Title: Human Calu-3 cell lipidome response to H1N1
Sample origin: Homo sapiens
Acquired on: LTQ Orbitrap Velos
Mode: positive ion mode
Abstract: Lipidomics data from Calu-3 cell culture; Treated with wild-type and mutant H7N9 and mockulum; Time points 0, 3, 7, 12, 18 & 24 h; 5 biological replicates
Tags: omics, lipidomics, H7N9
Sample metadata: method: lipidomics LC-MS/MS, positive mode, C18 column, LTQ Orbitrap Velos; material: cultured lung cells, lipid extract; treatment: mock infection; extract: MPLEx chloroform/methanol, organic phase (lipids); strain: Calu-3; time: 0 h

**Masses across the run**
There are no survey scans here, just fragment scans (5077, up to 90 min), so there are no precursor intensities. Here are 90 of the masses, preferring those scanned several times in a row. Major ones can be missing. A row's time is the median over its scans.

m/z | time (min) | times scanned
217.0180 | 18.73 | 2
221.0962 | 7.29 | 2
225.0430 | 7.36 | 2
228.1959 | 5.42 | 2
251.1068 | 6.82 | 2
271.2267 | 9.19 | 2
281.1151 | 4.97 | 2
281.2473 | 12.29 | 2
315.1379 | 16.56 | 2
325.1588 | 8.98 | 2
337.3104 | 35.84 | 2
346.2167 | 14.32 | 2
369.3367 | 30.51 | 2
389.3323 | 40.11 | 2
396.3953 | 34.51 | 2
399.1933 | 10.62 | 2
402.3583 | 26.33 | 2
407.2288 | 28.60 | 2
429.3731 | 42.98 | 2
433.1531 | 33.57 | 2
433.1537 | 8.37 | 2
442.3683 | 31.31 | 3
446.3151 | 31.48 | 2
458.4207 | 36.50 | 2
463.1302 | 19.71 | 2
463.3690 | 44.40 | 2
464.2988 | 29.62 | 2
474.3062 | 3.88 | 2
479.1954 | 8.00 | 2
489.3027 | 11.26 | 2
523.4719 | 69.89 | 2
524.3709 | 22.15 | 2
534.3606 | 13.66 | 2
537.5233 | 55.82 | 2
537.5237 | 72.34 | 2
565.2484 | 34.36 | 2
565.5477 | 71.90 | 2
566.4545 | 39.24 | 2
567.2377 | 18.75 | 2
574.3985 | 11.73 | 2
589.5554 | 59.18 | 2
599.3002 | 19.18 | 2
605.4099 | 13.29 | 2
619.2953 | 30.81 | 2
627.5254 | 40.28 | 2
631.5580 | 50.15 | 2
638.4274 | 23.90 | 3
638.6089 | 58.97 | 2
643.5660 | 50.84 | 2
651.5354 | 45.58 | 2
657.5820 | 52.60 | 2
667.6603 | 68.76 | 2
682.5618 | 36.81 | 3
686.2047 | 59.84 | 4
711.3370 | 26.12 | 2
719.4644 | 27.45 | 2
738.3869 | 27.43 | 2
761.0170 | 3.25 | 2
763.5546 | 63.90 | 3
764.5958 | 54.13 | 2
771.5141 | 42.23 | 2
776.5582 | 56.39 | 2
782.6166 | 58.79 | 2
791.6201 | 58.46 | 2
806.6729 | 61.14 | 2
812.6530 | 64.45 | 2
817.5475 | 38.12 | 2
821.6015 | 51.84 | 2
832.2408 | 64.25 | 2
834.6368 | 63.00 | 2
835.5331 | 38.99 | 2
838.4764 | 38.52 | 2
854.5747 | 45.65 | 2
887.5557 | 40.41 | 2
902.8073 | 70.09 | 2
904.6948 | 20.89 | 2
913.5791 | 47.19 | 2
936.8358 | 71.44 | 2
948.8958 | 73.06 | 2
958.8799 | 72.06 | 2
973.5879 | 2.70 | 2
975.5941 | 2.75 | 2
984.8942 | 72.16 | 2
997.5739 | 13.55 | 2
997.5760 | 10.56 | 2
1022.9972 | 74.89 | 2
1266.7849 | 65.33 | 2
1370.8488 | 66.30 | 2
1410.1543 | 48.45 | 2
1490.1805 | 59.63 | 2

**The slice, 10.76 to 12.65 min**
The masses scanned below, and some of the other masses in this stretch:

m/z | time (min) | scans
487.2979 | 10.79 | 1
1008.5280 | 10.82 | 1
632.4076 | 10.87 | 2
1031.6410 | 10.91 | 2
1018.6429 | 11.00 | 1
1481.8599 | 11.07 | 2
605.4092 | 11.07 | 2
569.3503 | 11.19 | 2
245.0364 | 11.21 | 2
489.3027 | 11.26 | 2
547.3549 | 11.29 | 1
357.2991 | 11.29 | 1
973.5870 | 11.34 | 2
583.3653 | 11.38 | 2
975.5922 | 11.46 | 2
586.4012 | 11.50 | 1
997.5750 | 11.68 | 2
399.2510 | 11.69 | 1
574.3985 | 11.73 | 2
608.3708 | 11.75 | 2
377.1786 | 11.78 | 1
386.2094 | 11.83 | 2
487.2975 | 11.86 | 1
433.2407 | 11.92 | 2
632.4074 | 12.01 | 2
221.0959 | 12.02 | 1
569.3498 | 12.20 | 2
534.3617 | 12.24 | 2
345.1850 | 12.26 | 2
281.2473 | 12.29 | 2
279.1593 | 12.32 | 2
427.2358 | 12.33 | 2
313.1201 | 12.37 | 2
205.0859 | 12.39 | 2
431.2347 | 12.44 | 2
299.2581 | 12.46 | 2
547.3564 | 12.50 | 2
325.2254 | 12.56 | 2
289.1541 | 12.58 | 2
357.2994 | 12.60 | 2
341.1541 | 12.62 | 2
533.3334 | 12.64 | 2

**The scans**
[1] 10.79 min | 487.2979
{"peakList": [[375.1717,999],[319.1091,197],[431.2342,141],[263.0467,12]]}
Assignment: C29H44O4P+; most likely C29H43O4P as [M+H]+. No structure assigned.
Peak assignments:
319.1091 C17H20O4P+ (C12H24 lost)
375.1717 C21H28O4P+ (C8H16 lost)
431.2342 C25H36O4P+ (C4H8 lost)
Chance of each structure for C29H43O4P [M+H]+:
CC(C)(C)c1cc2c(c(C(C)(C)C)c1)OP(=O)(O)Oc1c(cc(C(C)(C)C)cc1C(C)(C)C)C2, p=0.48
CC(C)(C)c1ccc2c(C(C)(C)C)c1Cc1c(C(C)(C)C)ccc(c1C(C)(C)C)OP(=O)(O)O2, p=0.04
COP1(=O)Oc2c(cc(C(C)(C)C)cc2C(C)(C)C)-c2cc(C(C)(C)C)cc(C(C)(C)C)c2O1, p=0.04
CC(C)(C)c1cc2c(c(C(C)(C)C)c1)Cc1c(cc(C(C)(C)C)cc1C(C)(C)C)OP(=O)(O)O2, p=0.04
something else, p=0.40

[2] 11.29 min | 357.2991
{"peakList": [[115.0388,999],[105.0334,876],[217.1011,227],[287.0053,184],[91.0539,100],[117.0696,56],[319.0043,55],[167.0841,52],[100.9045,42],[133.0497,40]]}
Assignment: C21H41O4+; most likely C21H40O4 as [M+H]+. No structure assigned.
Peak assignments:
91.0539 C7H7+
105.0334 C7H5O+
115.0388 C5H7O3+
117.0696 C9H9+

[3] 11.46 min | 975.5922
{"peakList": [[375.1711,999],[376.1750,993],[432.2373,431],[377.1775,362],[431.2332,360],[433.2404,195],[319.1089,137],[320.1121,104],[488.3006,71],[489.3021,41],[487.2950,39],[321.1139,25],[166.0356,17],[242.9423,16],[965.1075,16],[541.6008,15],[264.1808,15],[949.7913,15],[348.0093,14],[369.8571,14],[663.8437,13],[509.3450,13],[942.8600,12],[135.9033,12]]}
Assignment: Best ion formula, uncertain: C58H87O8P2+. The selected precursor is its M+2 isotope peak.

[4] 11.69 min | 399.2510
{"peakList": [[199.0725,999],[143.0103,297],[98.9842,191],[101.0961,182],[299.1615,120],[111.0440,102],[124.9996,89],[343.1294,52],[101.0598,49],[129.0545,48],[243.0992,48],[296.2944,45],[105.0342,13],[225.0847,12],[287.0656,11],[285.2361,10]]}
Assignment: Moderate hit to Tri(butoxyethyl)phosphate, CCCCOCCOP(=O)(OCCOCCCC)OCCOCCCC; C18H39O7P as [M+H]+. The formula is firmer than the structure.
Peak assignments:
124.9996 C2H6O4P+
143.0103 C2H8O5P+
199.0725 C6H16O5P+
243.0992 C8H20O6P+ (C10H20O lost)
299.1615 C12H28O6P+ (C6H12O lost)

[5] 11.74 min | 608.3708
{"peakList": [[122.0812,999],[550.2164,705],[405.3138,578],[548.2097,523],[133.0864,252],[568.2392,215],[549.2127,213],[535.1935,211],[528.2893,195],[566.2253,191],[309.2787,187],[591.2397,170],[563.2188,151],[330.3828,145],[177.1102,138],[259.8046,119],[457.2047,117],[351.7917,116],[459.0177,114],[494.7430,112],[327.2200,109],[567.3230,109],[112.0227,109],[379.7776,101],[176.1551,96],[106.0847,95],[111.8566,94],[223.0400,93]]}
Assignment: Low-mass fragments fit 133.0864 C6H13O3+, 122.0812 C4H12NO3+.

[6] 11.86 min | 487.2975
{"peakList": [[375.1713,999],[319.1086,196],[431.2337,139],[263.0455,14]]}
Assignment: C29H44O4P+; most likely C29H43O4P as [M+H]+. No structure assigned.
Peak assignments:
319.1086 C17H20O4P+ (C12H24 lost)
375.1713 C21H28O4P+ (C8H16 lost)
431.2337 C25H36O4P+ (C4H8 lost)
Chance of each structure for C29H43O4P [M+H]+:
CC(C)(C)c1cc2c(c(C(C)(C)C)c1)OP(=O)(O)Oc1c(cc(C(C)(C)C)cc1C(C)(C)C)C2, p=0.48
CC(C)(C)c1ccc2c(C(C)(C)C)c1Cc1c(C(C)(C)C)ccc(c1C(C)(C)C)OP(=O)(O)O2, p=0.04
COP1(=O)Oc2c(cc(C(C)(C)C)cc2C(C)(C)C)-c2cc(C(C)(C)C)cc(C(C)(C)C)c2O1, p=0.04
CC(C)(C)c1cc2c(c(C(C)(C)C)c1)Cc1c(cc(C(C)(C)C)cc1C(C)(C)C)OP(=O)(O)O2, p=0.04
something else, p=0.40

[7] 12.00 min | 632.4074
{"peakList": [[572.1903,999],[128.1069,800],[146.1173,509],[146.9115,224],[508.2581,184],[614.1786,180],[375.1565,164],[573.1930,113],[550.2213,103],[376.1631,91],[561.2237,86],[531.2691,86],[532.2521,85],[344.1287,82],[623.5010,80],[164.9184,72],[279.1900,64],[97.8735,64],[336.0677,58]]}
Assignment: Low-mass fragments fit 146.1173 C7H16NO2+, 128.1069 C7H14NO+.

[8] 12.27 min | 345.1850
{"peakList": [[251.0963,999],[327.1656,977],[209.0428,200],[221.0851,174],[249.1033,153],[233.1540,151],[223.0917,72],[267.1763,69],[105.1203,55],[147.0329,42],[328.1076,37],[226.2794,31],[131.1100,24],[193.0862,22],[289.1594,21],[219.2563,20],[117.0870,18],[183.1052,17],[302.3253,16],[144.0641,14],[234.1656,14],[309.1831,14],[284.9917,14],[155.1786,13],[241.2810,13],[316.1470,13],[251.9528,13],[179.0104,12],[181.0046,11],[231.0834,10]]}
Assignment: Best ion formula, uncertain: C24H25O2+. A better scan would help confirm this. Some main peaks are unassigned, so the spectrum may be mixed.

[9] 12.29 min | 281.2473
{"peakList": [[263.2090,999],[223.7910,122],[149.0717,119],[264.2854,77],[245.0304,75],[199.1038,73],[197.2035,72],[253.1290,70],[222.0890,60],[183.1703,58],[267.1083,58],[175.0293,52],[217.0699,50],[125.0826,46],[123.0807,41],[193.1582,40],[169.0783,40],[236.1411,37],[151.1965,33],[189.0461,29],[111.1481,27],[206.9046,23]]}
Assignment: Ion formula C18H33O2+; adduct and structure open. A better scan would help confirm this. Some main peaks are unassigned, so the spectrum may be mixed.

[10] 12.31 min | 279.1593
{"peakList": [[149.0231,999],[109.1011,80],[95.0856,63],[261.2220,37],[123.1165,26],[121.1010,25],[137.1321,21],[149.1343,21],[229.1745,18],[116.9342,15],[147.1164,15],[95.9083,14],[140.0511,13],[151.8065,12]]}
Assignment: Level 3: C16H22O4 | [M+H]+ | Dibutyl phthalate or isomer | CCCCOC(=O)c1ccccc1C(=O)OCCCC.
Peak assignments:
95.0856 C7H11+ (C9H12O4 lost)
109.1011 C8H13+ (C8H10O4 lost)
121.1010 C9H13+ (C7H10O4 lost)
123.1165 C9H15+ (C7H8O4 lost)
137.1321 C10H17+ (C6H6O4 lost)
147.1164 C11H15+ (C5H8O4 lost)
149.0231 C8H5O3+ (C8H18O lost)

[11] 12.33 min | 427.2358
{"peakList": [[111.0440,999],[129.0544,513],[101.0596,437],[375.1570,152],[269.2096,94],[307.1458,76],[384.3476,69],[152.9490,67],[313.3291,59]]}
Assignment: Low-mass fragments fit 129.0544 C6H9O3+, 111.0440 C6H7O2+, 101.0596 C5H9O2+.

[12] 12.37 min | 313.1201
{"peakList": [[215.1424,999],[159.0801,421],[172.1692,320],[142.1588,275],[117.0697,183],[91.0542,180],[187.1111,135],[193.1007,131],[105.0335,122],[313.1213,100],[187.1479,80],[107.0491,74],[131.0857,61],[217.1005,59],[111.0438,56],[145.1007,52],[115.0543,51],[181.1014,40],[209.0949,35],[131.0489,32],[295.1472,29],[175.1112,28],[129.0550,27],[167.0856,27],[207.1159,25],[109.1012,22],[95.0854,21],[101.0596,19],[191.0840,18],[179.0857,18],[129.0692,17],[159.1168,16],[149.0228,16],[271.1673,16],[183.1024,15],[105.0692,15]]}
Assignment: Neutral losses: H3PO4 to 215.1424. Low-mass fragments fit 145.1007 C11H13+, 131.0857 C10H11+, 117.0697 C9H9+, 115.0543 C9H7+, 111.0438 C6H7O2+, 107.0491 C7H7O+, 91.0542 C7H7+.

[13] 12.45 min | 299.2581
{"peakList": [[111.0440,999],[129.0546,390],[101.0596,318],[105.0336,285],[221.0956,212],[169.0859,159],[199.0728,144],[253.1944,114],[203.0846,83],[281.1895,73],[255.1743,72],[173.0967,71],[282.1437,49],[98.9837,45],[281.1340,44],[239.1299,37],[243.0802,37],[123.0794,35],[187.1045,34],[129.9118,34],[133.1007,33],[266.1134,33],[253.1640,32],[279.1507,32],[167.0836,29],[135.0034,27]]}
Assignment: Best ion formula, uncertain: C18H35O3+.
Peak assignments:
101.0596 C5H9O2+ (C13H26O lost)
111.0440 C6H7O2+
129.0546 C6H9O3+ (C12H26 lost)

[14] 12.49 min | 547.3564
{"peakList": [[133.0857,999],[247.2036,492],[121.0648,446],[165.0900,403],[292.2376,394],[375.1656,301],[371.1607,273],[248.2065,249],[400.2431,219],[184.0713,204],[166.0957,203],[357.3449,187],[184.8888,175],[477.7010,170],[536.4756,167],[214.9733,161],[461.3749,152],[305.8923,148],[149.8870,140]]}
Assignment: Low-mass fragments fit 133.0857 C6H13O3+, 121.0648 C8H9O+.

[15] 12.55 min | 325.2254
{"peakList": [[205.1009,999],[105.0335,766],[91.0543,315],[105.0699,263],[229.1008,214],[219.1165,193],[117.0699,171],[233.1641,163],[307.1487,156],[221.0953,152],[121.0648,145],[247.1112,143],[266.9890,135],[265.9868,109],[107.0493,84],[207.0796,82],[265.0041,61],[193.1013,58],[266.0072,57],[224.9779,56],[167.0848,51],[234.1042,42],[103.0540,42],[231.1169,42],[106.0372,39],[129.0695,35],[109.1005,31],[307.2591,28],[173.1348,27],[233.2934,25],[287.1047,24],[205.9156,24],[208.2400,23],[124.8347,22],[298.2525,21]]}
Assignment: Low-mass fragments fit 121.0648 C8H9O+, 117.0699 C9H9+, 107.0493 C7H7O+, 105.0699 C8H9+, 91.0543 C7H7+.

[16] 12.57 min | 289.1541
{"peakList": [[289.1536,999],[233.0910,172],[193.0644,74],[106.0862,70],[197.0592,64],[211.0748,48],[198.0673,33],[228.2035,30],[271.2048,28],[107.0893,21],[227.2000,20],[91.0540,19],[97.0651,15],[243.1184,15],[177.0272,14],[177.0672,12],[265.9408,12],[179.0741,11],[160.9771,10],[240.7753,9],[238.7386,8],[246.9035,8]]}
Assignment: Best ion formula, uncertain: C12H27NaO4P+. This ion alone may not settle the call.

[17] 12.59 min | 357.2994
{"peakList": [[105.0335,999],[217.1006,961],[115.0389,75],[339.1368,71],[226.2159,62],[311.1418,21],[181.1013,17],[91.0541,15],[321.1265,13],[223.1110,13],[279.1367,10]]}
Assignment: Best ion formula, uncertain: C21H41O4+. A better scan would help confirm this.
Peak assignments:
105.0335 C7H5O+
115.0389 C5H7O3+

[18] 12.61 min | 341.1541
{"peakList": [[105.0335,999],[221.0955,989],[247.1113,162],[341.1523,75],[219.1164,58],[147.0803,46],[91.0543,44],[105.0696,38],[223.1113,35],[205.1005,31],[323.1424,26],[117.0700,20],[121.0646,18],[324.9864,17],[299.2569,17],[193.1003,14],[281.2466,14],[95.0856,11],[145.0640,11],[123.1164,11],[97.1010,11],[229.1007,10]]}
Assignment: Best ion formula, uncertain: C24H21O2+.
Peak assignments:
91.0543 C7H7+
105.0335 C7H5O+
147.0803 C10H11O+ (C14H10O lost)
219.1164 C17H15+ (C7H6O2 lost)
221.0955 C16H13O+ (C8H8O lost)
247.1113 C18H15O+ (C6H6O lost)
341.1523 C24H21O2+ precursor

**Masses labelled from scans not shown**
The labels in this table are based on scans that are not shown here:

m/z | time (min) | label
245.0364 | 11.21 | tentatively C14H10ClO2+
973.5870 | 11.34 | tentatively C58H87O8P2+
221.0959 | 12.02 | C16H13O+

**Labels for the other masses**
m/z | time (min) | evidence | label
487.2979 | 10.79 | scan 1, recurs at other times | probably C29H43O4P [M+H]+ (perhaps background, or a peak's tail)
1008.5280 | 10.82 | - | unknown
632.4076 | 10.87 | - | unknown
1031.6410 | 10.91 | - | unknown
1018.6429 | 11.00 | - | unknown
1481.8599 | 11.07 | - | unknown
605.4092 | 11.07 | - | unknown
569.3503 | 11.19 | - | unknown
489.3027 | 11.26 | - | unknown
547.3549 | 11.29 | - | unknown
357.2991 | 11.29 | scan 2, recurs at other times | probably C21H40O4 [M+H]+ (perhaps background, or a peak's tail)
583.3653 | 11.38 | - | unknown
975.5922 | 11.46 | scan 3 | perhaps an isotope peak of C58H87O8P2+
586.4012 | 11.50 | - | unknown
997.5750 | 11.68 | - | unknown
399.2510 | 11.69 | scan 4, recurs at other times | tentatively Tri(butoxyethyl)phosphate or an isomer, C18H39O7P [M+H]+, usually a lab contaminant (perhaps background, or a peak's tail)
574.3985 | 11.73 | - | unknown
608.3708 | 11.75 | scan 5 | unknown
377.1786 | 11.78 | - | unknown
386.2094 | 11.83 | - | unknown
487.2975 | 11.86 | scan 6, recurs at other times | probably C29H43O4P [M+H]+ (perhaps background, or a peak's tail)
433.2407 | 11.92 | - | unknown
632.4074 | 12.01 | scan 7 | unknown
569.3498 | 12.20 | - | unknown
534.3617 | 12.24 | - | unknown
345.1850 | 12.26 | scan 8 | tentatively C24H25O2+ (the spectrum may be mixed)
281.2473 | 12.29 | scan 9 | probably C18H33O2+ (the spectrum may be mixed)
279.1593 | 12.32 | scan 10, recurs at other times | tentatively Dibutyl phthalate or an isomer, C16H22O4 [M+H]+, usually a lab contaminant (perhaps background, or a peak's tail)
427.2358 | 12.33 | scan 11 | unknown
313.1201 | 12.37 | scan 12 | unknown
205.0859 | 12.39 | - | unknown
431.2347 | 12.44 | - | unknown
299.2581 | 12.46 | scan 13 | tentatively C18H35O3+
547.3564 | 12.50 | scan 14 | unknown
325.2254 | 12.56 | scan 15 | unknown
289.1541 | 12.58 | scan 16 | tentatively C12H27NaO4P+
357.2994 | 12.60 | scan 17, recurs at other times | tentatively C21H41O4+ (perhaps background, or a peak's tail)
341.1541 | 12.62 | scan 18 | tentatively C24H21O2+
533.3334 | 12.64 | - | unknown